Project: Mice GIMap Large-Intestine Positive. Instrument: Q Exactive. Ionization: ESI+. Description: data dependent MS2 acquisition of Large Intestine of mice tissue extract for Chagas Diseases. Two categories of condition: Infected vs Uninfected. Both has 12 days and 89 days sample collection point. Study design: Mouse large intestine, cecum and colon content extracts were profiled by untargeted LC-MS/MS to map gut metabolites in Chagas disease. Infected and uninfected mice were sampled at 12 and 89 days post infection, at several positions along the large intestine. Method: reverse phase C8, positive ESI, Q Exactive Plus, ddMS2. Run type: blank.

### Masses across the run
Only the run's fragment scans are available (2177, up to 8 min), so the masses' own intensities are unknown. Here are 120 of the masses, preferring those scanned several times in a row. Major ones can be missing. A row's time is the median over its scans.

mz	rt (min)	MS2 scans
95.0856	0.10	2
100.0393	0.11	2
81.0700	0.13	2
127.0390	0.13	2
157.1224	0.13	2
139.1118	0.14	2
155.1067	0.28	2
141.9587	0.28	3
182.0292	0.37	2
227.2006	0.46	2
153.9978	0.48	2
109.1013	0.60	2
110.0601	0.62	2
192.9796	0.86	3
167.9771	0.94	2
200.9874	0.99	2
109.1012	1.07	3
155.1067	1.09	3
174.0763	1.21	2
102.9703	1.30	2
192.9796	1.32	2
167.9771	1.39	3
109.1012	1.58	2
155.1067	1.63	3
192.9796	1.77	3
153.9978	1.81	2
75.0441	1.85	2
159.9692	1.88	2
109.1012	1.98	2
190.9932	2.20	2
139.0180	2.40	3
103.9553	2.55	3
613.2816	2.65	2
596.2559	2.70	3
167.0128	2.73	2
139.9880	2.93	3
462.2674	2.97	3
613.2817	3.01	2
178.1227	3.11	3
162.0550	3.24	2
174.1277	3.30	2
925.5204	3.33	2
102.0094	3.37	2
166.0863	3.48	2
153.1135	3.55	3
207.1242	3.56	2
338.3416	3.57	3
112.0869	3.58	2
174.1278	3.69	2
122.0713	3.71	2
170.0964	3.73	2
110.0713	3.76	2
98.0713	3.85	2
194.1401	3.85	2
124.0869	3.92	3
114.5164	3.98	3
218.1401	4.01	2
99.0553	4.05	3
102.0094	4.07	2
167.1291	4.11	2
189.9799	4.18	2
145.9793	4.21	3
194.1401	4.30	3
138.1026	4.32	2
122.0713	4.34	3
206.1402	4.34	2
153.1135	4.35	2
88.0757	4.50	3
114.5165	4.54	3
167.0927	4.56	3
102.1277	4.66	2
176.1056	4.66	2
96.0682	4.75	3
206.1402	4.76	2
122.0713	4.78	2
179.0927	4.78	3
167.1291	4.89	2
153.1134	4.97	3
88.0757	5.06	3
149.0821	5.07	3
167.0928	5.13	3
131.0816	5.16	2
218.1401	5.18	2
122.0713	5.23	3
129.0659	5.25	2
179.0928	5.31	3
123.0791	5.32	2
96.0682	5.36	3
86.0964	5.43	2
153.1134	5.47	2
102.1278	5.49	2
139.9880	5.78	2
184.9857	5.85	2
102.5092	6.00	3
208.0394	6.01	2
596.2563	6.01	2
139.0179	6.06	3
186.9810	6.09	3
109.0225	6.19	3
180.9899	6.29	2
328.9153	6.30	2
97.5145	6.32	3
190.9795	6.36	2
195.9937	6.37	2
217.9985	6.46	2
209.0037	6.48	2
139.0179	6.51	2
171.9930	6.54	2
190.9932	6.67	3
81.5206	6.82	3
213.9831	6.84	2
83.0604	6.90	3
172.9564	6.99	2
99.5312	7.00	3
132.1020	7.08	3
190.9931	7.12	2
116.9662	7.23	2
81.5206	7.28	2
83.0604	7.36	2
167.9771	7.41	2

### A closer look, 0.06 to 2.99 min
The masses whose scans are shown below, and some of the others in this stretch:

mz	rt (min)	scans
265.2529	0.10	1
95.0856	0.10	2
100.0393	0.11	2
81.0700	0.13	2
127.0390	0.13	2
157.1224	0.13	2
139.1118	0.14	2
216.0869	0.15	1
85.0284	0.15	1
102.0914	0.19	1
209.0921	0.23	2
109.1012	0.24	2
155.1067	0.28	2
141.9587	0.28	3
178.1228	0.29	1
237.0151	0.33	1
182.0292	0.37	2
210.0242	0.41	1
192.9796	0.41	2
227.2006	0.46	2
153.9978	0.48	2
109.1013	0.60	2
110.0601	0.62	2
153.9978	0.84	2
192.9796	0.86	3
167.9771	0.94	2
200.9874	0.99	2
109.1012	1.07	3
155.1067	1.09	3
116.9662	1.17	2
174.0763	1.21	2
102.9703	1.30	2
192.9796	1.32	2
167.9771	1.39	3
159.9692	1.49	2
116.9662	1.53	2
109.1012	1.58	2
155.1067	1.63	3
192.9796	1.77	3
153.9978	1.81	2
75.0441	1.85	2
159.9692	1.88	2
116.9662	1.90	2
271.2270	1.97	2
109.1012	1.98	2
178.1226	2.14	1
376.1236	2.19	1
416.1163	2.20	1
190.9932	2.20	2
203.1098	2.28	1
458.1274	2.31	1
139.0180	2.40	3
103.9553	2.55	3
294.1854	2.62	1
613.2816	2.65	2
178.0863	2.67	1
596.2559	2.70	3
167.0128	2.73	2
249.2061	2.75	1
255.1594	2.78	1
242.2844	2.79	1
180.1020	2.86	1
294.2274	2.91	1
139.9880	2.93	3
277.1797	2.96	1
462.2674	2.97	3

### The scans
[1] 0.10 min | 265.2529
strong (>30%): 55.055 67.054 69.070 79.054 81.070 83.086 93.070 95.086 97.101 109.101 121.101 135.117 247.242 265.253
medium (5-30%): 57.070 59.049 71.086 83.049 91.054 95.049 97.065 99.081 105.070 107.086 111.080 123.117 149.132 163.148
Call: Ion formula C18H33O+; adduct and structure open. Likely class: Fatty Acyls.
Assigned peaks:
- 265.253 C18H33O+ precursor
- 247.242 C18H31+ loss of H2O
- 163.148 C12H19+
- 149.132 C11H17+
- 135.117 C10H15+
- 123.117 C9H15+
- 121.101 C9H13+
- 111.080 C7H11O+
- 109.101 C8H13+
- 107.086 C8H11+
- 105.070 C8H9+
- 99.081 C6H11O+
- 97.101 C7H13+
- 97.065 C6H9O+
- 95.086 C7H11+
- 95.049 C6H7O+
- 93.070 C7H9+
- 91.054 C7H7+
- 83.086 C6H11+
- 83.049 C5H7O+
- 81.070 C6H9+
- 79.054 C6H7+
- 71.086 C5H11+
- 69.070 C5H9+
- 67.054 C5H7+
- 59.049 C3H7O+
- 57.070 C4H9+
- 55.055 C4H7+

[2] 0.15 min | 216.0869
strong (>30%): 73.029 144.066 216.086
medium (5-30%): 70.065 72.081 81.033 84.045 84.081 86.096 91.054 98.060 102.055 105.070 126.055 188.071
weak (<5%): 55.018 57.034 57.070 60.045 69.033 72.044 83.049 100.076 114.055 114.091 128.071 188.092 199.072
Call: Ion formula C9H14NO5+; adduct and structure open.
Assigned peaks:
- 216.086 C9H14NO5+ precursor
- 188.092 C8H14NO4+ loss of CO
- 144.066 C6H10NO3+ loss of C3H4O2
- 128.071 C6H10NO2+ loss of C3H4O3
- 126.055 C6H8NO2+ loss of C3H6O3
- 114.055 C5H8NO2+
- 105.070 C8H9+
- 102.055 C4H8NO2+
- 98.060 C5H8NO+
- 91.054 C7H7+
- 86.096 C5H12N+
- 84.081 C5H10N+
- 84.045 C4H6NO+
- 83.049 C5H7O+
- 81.033 C5H5O+
- 73.029 C3H5O2+
- 72.081 C4H10N+
- 70.065 C4H8N+
- 69.033 C4H5O+
- 60.045 C2H6NO+
- 57.070 C4H9+
- 55.018 C3H3O+

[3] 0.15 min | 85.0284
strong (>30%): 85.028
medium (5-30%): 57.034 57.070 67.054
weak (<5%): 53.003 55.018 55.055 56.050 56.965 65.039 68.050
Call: C4H5O2+; most likely C4H4O2 as [M+H]+. No structure assigned.
Chance of each structure for C4H4O2 [M+H]+:
- 2(5H)-Furanone, O=C1C=CCO1: 20%
- 2-methoxycycloprop-2-en-1-one, COc1cc1=O: 4%
- not listed: 76%
Assigned peaks:
- 85.028 C4H5O2+ precursor
- 57.034 C3H5O+ loss of CO
- 55.018 C3H3O+ loss of CH2O
- 53.003 C3HO+ loss of CH4O

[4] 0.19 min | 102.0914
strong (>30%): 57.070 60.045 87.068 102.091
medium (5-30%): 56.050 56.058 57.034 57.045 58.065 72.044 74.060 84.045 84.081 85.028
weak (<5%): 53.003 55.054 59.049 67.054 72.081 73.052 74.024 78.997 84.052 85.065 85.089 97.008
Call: Ion formula C5H12NO+; adduct and structure open.
Assigned peaks:
- 102.091 C5H12NO+ precursor
- 85.065 C5H9O+ loss of NH3
- 84.081 C5H10N+ loss of H2O
- 74.060 C3H8NO+ loss of C2H4
- 72.081 C4H10N+ loss of CH2O
- 72.044 C3H6NO+ loss of C2H6
- 67.054 C5H7+ loss of H2O + NH3
- 60.045 C2H6NO+ loss of C3H6
- 58.065 C3H8N+ loss of C2H4O
- 57.070 C4H9+ loss of CH3NO
- 57.034 C3H5O+ loss of C2H7N
- 56.050 C3H6N+ loss of C2H6O

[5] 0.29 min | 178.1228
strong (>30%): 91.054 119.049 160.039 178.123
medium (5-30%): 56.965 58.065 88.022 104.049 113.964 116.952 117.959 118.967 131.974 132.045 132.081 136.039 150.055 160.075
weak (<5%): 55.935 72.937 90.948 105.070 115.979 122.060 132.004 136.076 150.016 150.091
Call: Ion formula C11H16NO+; adduct and structure open.
Chance of each structure for C11H16NO [M]+:
- trimethyl(phenacyl)azanium, C[N+](C)(C)CC(=O)c1ccccc1: 32%
- (4-formylphenyl)methyl-trimethylazanium, C[N+](C)(C)Cc1ccc(C=O)cc1: 4%
- (2-formylphenyl)methyl-trimethylazanium, C[N+](C)(C)Cc1ccccc1C=O: 4%
- not listed: 60%
Assigned peaks:
- 178.123 C11H16NO+ precursor
- 150.091 C9H12NO+ loss of C2H4
- 136.076 C8H10NO+ loss of C3H6
- 132.081 C9H10N+ loss of C2H6O
- 122.060 C7H8NO+ loss of C4H8
- 119.049 C8H7O+ loss of C3H9N
- 105.070 C8H9+ loss of C3H7NO
- 104.049 C7H6N+ loss of C4H10O
- 91.054 C7H7+ loss of C4H9NO
- 58.065 C3H8N+

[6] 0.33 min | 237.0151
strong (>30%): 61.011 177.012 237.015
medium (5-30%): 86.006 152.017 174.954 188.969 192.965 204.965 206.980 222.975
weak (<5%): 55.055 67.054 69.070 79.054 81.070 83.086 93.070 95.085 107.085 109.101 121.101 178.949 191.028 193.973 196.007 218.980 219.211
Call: C10H9N2OS2+; most likely C10H8N2OS2 as [M+H]+. No structure assigned.
Chance of each structure for C10H8N2OS2 [M+H]+:
- 2-(4,5-dihydro-1,3-thiazol-2-yl)-1,3-benzothiazol-6-ol, Oc1ccc2nc(C3=NCCS3)sc2c1: 16%
- 2-(4,5-dihydro-1,3-thiazol-2-yl)-1,3-benzothiazol-4-ol, Oc1cccc2sc(C3=NCCS3)nc12: 5%
- 2-(4,5-dihydro-1,3-thiazol-2-yl)-1,2-benzothiazol-3-one, O=c1c2ccccc2sn1C1=NCCS1: 5%
- Oc1cccc2nc(C3=NCCS3)sc12 (in silico): 3%
- not listed: 71%
Assigned peaks:
- 237.015 C10H9N2OS2+ precursor
- 206.980 C9H5NOS2+•
- 177.012 C8H5N2OS+ loss of C2H4S
- 152.017 C7H6NOS+ loss of C3H3NS
- 86.006 C3H4NS+
- 79.054 C6H7+
- 61.011 C2H5S+

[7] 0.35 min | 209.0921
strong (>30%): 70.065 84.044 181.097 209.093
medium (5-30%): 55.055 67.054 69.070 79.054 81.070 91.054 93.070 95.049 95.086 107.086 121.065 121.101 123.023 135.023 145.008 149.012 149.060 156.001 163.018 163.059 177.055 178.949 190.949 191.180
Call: Ion formula C10H13N2O3+; adduct and structure open.
Chance of each structure:
- Cyclo(Pro-Glu), O=C(O)CCC1NC(=O)C2CCCN2C1=O as [M+H-H2O]+: 13%
- 1,7-diazatricyclo[7.3.0.03,7]dodecane-2,6,8-trione, O=C1C2CCC(=O)N2C(=O)C2CCCN12 as [M+H]+: 7%
- PyroGlu-Pro, O=C1CCC(C(=O)N2CCCC2C(=O)O)N1 as [M+H-H2O]+: 6%
- not listed: 74%
Assigned peaks:
- 209.093 C10H13N2O3+ precursor
- 181.097 C9H13N2O2+ loss of CO
- 149.060 C9H9O2+ loss of CH4N2O
- 121.101 C9H13+ loss of CN2O3
- 121.065 C8H9O+ loss of C2H4N2O2
- 107.086 C8H11+
- 95.086 C7H11+
- 95.049 C6H7O+
- 93.070 C7H9+
- 91.054 C7H7+
- 84.044 C4H6NO+
- 81.070 C6H9+
- 79.054 C6H7+
- 70.065 C4H8N+
- 69.070 C5H9+
- 67.054 C5H7+
- 55.055 C4H7+

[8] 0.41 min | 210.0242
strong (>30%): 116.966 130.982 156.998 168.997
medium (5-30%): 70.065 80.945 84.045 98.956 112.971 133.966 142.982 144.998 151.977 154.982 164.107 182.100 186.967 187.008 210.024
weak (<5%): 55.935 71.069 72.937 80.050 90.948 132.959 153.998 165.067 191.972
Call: The ion is best explained as C6H7ClF2N3O+.
Assigned peaks:
- 210.024 C6H7ClF2N3O+ precursor
- 168.997 C4H4ClF2N2O+ loss of C2H3N
- 156.998 C3H4ClF2N2O+ loss of C3H3N
- 154.982 C3H2ClF2N2O+ loss of C3H5N
- 153.998 C3H3ClF2N3+ loss of C3H4O
- 144.998 C2H4ClF2N2O+ loss of C4H3N
- 142.982 C2H2ClF2N2O+ loss of C4H5N
- 84.045 C4H6NO+

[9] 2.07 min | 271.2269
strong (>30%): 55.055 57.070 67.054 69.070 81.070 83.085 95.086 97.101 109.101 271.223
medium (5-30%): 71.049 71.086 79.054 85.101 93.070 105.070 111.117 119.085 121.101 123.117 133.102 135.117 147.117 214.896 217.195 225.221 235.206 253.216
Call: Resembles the [M+H-H2O]+ spectrum of MG 18:1 (m/z 339.2894); the precursor differs by -C5H8. 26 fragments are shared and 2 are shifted. That gives C16H31O3+. The formula is firmer than the structure.
Assigned peaks:
- 253.216 C16H29O2+ loss of H2O
- 135.117 C10H15+
- 133.102 C10H13+
- 123.117 C9H15+
- 121.101 C9H13+
- 111.117 C8H15+
- 109.101 C8H13+
- 105.070 C8H9+
- 97.101 C7H13+
- 95.086 C7H11+
- 93.070 C7H9+
- 85.101 C6H13+
- 83.085 C6H11+
- 81.070 C6H9+
- 79.054 C6H7+
- 71.086 C5H11+
- 71.049 C4H7O+
- 69.070 C5H9+
- 67.054 C5H7+
- 57.070 C4H9+
- 55.055 C4H7+

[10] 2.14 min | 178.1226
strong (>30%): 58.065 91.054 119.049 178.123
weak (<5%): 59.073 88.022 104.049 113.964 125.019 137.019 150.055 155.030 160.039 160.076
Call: Ion formula C11H16NO+; adduct and structure open.
Chance of each structure for C11H16NO [M]+:
- trimethyl(phenacyl)azanium, C[N+](C)(C)CC(=O)c1ccccc1: 50%
- not listed: 50%
Assigned peaks:
- 178.123 C11H16NO+ precursor
- 119.049 C8H7O+ loss of C3H9N
- 91.054 C7H7+ loss of C4H9NO
- 58.065 C3H8N+

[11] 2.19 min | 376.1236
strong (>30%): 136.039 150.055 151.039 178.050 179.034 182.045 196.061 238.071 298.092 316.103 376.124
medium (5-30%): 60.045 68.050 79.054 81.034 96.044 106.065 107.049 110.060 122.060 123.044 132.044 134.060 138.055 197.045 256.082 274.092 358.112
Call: Ion formula C15H22NO10+; adduct and structure open.
Assigned peaks:
- 376.124 C15H22NO10+ precursor
- 358.112 C15H20NO9+ loss of H2O
- 316.103 C13H18NO8+ loss of C2H4O2
- 298.092 C13H16NO7+ loss of C2H6O3
- 274.092 C11H16NO7+
- 256.082 C11H14NO6+
- 238.071 C11H12NO5+
- 197.045 C9H9O5+
- 196.061 C9H10NO4+
- 182.045 C8H8NO4+
- 179.034 C9H7O4+
- 178.050 C9H8NO3+
- 151.039 C8H7O3+
- 150.055 C8H8NO2+
- 138.055 C7H8NO2+
- 136.039 C7H6NO2+
- 134.060 C8H8NO+
- 132.044 C8H6NO+
- 123.044 C7H7O2+
- 122.060 C7H8NO+
- 110.060 C6H8NO+
- 107.049 C7H7O+
- 106.065 C7H8N+
- 96.044 C5H6NO+
- 81.034 C5H5O+
- 79.054 C6H7+
- 68.050 C4H6N+
- 60.045 C2H6NO+

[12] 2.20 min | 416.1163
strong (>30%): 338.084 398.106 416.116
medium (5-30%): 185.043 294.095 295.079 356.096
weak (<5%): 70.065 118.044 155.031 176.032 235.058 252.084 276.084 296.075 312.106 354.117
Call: C15H23NNaO11+; most likely C15H23NO11 as [M+Na]+. No structure assigned.
Chance of each structure for C15H23NO11 [M+Na]+:
- CC(=O)NC1C(O)CC(O)(C(=O)O)OC1C(O)C(COC(C)=O)OC(C)=O: 14%
- CC(=O)NC1C(O)CC(O)(C(=O)O)OC1C(OC(C)=O)C(O)COC(C)=O: 10%
- not listed: 76%
Assigned peaks:
- 416.116 C15H23NNaO11+ precursor
- 398.106 C15H21NNaO10+ loss of H2O
- 356.096 C13H19NNaO9+ loss of C2H4O2
- 338.084 C13H17NNaO8+ loss of C2H6O3
- 295.079 C12H16NaO7+
- 294.095 C12H17NNaO6+
- 185.043 C6H10NaO5+
- 176.032 C7H7NNaO3+

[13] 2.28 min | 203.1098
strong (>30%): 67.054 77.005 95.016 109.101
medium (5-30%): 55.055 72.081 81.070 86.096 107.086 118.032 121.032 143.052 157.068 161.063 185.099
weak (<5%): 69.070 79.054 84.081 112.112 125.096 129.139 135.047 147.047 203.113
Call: Ion formula C10H19O2S+; adduct and structure open.
Assigned peaks:
- 185.099 C10H17OS+ loss of H2O
- 161.063 C7H13O2S+ loss of C3H6
- 157.068 C8H13OS+ loss of C2H6O
- 147.047 C6H11O2S+ loss of C4H8
- 143.052 C7H11OS+ loss of C3H8O
- 125.096 C8H13O+ loss of C2H6OS
- 121.032 C4H9O2S+ loss of C6H10
- 109.101 C8H13+ loss of C2H6O2S
- 107.086 C8H11+
- 95.016 C2H7O2S+
- 81.070 C6H9+
- 77.005 C2H5OS+
- 67.054 C5H7+
- 55.055 C4H7+

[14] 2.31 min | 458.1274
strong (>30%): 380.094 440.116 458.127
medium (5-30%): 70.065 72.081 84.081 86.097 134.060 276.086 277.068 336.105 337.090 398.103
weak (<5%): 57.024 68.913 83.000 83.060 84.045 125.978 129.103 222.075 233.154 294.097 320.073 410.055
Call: C17H25NNaO12+; most likely C17H25NO12 as [M+Na]+. No structure assigned.
Chance of each structure for C17H25NO12 [M+Na]+:
- CC(=O)NC1C(OC(C)=O)CC(O)(C(=O)O)OC1C(O)C(COC(C)=O)OC(C)=O: 11%
- CC(=O)NC1C(OC(C)=O)CC(O)(C(=O)O)OC1C(OC(C)=O)C(O)COC(C)=O: 7%
- CC(=O)NC1C(O)CC(O)(C(=O)O)OC1C(OC(C)=O)C(COC(C)=O)OC(C)=O: 6%
- not listed: 76%
Assigned peaks:
- 458.127 C17H25NNaO12+ precursor
- 440.116 C17H23NNaO11+ loss of H2O
- 380.094 C15H19NNaO9+ loss of C2H6O3
- 337.090 C14H18NaO8+
- 336.105 C14H19NNaO7+
- 294.097 C14H16NO6+
- 277.068 C12H14NaO6+
- 276.086 C14H14NO5+
- 233.154 C15H21O2+
- 222.075 C9H13NNaO4+
- 134.060 C8H8NO+
- 86.097 C5H12N+
- 84.081 C5H10N+
- 84.045 C4H6NO+
- 72.081 C4H10N+
- 70.065 C4H8N+

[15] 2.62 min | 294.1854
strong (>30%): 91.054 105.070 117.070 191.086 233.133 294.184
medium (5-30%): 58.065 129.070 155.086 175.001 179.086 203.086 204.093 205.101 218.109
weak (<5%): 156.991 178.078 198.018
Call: Ion formula C20H24NO+; adduct and structure open.
Assigned peaks:
- 294.184 C20H24NO+ precursor
- 233.133 C18H17+ loss of C2H7NO
- 218.109 C17H14+•
- 205.101 C16H13+ loss of C4H11NO
- 191.086 C15H11+
- 179.086 C14H11+
- 155.086 C12H11+
- 129.070 C10H9+
- 117.070 C9H9+
- 105.070 C8H9+
- 91.054 C7H7+
- 58.065 C3H8N+

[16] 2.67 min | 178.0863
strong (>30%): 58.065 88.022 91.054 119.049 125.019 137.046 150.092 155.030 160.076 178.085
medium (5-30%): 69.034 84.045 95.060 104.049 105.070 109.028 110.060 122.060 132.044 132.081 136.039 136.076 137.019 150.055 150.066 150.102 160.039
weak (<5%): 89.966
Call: Ion formula C10H12NO2+; adduct and structure open.
Chance of each structure:
- N-Acetyldopamine, CC(=O)NCCc1ccc(O)c(O)c1 as [M+H-H2O]+: 13%
- CN1CC23CC1C=CC2=CC(=O)O3 as [M+H]+: 3%
- not listed: 84%
Assigned peaks:
- 178.085 C10H12NO2+ precursor
- 160.076 C10H10NO+ loss of H2O
- 150.092 C9H12NO+ loss of CO
- 150.055 C8H8NO2+ loss of C2H4
- 136.076 C8H10NO+ loss of C2H2O
- 136.039 C7H6NO2+ loss of C3H6
- 132.081 C9H10N+ loss of CH2O2
- 132.044 C8H6NO+ loss of C2H6O
- 122.060 C7H8NO+ loss of C3H4O
- 119.049 C8H7O+ loss of C2H5NO
- 110.060 C6H8NO+ loss of C4H4O
- 109.028 C6H5O2+ loss of C4H7N
- 105.070 C8H9+ loss of C2H3NO2
- 104.049 C7H6N+ loss of C3H6O2
- 91.054 C7H7+ loss of C3H5NO2
- 84.045 C4H6NO+ loss of C6H6O
- 69.034 C4H5O+
- 58.065 C3H8N+

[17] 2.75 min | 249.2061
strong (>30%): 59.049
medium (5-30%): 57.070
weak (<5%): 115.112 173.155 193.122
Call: C13H29O4+; most likely C13H28O4 as [M+H]+. No structure assigned.
Chance of each structure for C13H28O4 [M+H]+:
- Tri(propylene glycol) butyl ether, CCCCOCC(C)OCC(C)OCC(C)O: 11%
- 2-[2-(2-butoxypropoxy)propoxy]propan-1-ol, CCCCOC(C)COC(C)COC(C)CO: 4%
- 3-[3-(3-butoxypropoxy)propoxy]propan-1-ol, CCCCOCCCOCCCOCCCO: 3%
- not listed: 82%
Assigned peaks:
- 115.112 C7H15O+
- 59.049 C3H7O+
- 57.070 C4H9+

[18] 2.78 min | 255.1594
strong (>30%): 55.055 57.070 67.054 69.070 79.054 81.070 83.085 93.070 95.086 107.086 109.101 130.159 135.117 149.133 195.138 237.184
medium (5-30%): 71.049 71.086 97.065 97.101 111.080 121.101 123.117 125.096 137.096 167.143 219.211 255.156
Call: Ion formula C14H23O4+; adduct and structure open.
Assigned peaks:
- 195.138 C12H19O2+ loss of C2H4O2
- 167.143 C11H19O+ loss of C3H4O3
- 149.133 C11H17+
- 137.096 C9H13O+
- 135.117 C10H15+
- 125.096 C8H13O+
- 123.117 C9H15+
- 121.101 C9H13+
- 111.080 C7H11O+
- 109.101 C8H13+
- 107.086 C8H11+
- 97.101 C7H13+
- 97.065 C6H9O+
- 95.086 C7H11+
- 93.070 C7H9+
- 83.085 C6H11+
- 81.070 C6H9+
- 79.054 C6H7+
- 71.086 C5H11+
- 71.049 C4H7O+
- 69.070 C5H9+
- 67.054 C5H7+
- 57.070 C4H9+
- 55.055 C4H7+

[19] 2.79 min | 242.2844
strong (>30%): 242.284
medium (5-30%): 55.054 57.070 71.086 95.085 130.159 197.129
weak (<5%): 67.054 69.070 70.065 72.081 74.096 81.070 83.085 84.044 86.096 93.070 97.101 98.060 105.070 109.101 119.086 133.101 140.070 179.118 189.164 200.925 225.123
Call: Ion formula C16H36N+; adduct and structure open.
Assigned peaks:
- 242.284 C16H36N+ precursor
- 130.159 C8H20N+
- 97.101 C7H13+
- 86.096 C5H12N+
- 83.085 C6H11+
- 74.096 C4H12N+
- 72.081 C4H10N+
- 71.086 C5H11+
- 69.070 C5H9+
- 57.070 C4H9+
- 55.054 C4H7+

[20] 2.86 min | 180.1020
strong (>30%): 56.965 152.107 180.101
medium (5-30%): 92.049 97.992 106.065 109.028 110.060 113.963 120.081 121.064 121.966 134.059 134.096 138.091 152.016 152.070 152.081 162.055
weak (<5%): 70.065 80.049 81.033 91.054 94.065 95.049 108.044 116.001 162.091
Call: Ion formula C10H14NO2+; adduct and structure open. May be an in-source fragment.
Assigned peaks:
- 180.101 C10H14NO2+ precursor
- 162.091 C10H12NO+ loss of H2O
- 152.107 C9H14NO+ loss of CO
- 152.070 C8H10NO2+ loss of C2H4
- 138.091 C8H12NO+ loss of C2H2O
- 134.096 C9H12N+ loss of CH2O2
- 134.059 C8H8NO+ loss of C2H6O
- 121.064 C8H9O+ loss of C2H5NO
- 120.081 C8H10N+ loss of C2H4O2
- 110.060 C6H8NO+ loss of C4H6O
- 109.028 C6H5O2+ loss of C4H9N
- 108.044 C6H6NO+ loss of C4H8O
- 106.065 C7H8N+ loss of C3H6O2
- 95.049 C6H7O+ loss of C4H7NO
- 94.065 C6H8N+ loss of C4H6O2
- 92.049 C6H6N+ loss of C4H8O2
- 91.054 C7H7+ loss of C3H7NO2
- 81.033 C5H5O+ loss of C5H9NO
- 80.049 C5H6N+
- 70.065 C4H8N+

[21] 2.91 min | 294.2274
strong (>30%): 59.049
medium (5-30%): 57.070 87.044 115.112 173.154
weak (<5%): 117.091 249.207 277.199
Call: C14H32NO5+; most likely C14H28O5 as [M+NH4]+. No structure assigned.
Assigned peaks:
- 173.154 C10H21O2+
- 115.112 C7H15O+
- 87.044 C4H7O2+
- 59.049 C3H7O+
- 57.070 C4H9+

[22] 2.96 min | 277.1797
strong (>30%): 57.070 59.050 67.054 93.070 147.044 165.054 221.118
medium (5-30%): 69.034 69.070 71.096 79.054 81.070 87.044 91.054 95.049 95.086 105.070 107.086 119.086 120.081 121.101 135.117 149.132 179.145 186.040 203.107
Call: Ion formula C17H25O3+; adduct and structure open.
Assigned peaks:
- 221.118 C13H17O3+ loss of C4H8
- 203.107 C13H15O2+ loss of C4H10O
- 165.054 C9H9O3+
- 149.132 C11H17+
- 147.044 C9H7O2+
- 135.117 C10H15+
- 121.101 C9H13+
- 119.086 C9H11+
- 107.086 C8H11+
- 105.070 C8H9+
- 95.086 C7H11+
- 95.049 C6H7O+
- 93.070 C7H9+
- 91.054 C7H7+
- 87.044 C4H7O2+
- 81.070 C6H9+
- 79.054 C6H7+
- 69.070 C5H9+
- 69.034 C4H5O+
- 67.054 C5H7+
- 59.050 C3H7O+
- 57.070 C4H9+

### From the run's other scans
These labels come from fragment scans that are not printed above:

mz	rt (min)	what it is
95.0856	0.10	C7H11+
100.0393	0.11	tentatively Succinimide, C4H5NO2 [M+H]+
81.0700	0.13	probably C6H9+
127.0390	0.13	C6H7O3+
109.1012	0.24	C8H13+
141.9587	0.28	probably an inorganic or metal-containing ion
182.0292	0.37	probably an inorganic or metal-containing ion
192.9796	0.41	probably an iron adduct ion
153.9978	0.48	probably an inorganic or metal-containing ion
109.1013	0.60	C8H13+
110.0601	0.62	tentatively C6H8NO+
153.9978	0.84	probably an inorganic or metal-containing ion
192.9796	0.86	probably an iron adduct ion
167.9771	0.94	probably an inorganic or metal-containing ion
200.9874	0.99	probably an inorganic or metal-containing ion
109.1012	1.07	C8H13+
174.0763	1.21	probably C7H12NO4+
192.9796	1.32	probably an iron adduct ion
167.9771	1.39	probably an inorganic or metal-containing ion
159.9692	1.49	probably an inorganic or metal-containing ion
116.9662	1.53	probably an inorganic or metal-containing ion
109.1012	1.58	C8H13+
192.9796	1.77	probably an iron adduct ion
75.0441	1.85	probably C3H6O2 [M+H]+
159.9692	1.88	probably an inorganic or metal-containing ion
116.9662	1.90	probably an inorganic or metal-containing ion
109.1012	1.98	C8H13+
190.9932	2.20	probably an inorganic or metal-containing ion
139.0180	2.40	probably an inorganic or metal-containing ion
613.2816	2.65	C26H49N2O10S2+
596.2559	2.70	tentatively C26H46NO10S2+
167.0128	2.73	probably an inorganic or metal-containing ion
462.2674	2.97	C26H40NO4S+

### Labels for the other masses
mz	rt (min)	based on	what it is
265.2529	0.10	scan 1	C18H33O+
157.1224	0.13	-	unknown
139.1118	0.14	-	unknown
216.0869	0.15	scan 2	C9H14NO5+
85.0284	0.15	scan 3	probably C4H4O2 [M+H]+
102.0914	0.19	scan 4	C5H12NO+
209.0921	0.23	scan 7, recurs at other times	C10H13N2O3+ (perhaps background, or a peak's tail)
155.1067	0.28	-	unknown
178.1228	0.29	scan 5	C11H16NO+
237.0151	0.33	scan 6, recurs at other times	probably C10H8N2OS2 [M+H]+ (perhaps background, or a peak's tail)
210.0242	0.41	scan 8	C6H7ClF2N3O+
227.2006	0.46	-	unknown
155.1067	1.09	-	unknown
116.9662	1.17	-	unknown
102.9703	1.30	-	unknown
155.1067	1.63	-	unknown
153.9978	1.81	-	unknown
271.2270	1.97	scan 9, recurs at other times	C16H31O3+ (perhaps background, or a peak's tail)
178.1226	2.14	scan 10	C11H16NO+
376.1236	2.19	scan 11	C15H22NO10+
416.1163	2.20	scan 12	probably C15H23NO11 [M+Na]+
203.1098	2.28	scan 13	C10H19O2S+
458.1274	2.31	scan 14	probably C17H25NO12 [M+Na]+
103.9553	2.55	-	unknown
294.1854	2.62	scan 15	C20H24NO+
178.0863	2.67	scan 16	C10H12NO2+
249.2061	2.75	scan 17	probably C13H28O4 [M+H]+
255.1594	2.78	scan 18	C14H23O4+
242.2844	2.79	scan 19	C16H36N+
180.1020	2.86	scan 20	C10H14NO2+
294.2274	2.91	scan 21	probably C14H28O5 [M+NH4]+
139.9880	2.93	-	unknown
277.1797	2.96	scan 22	C17H25O3+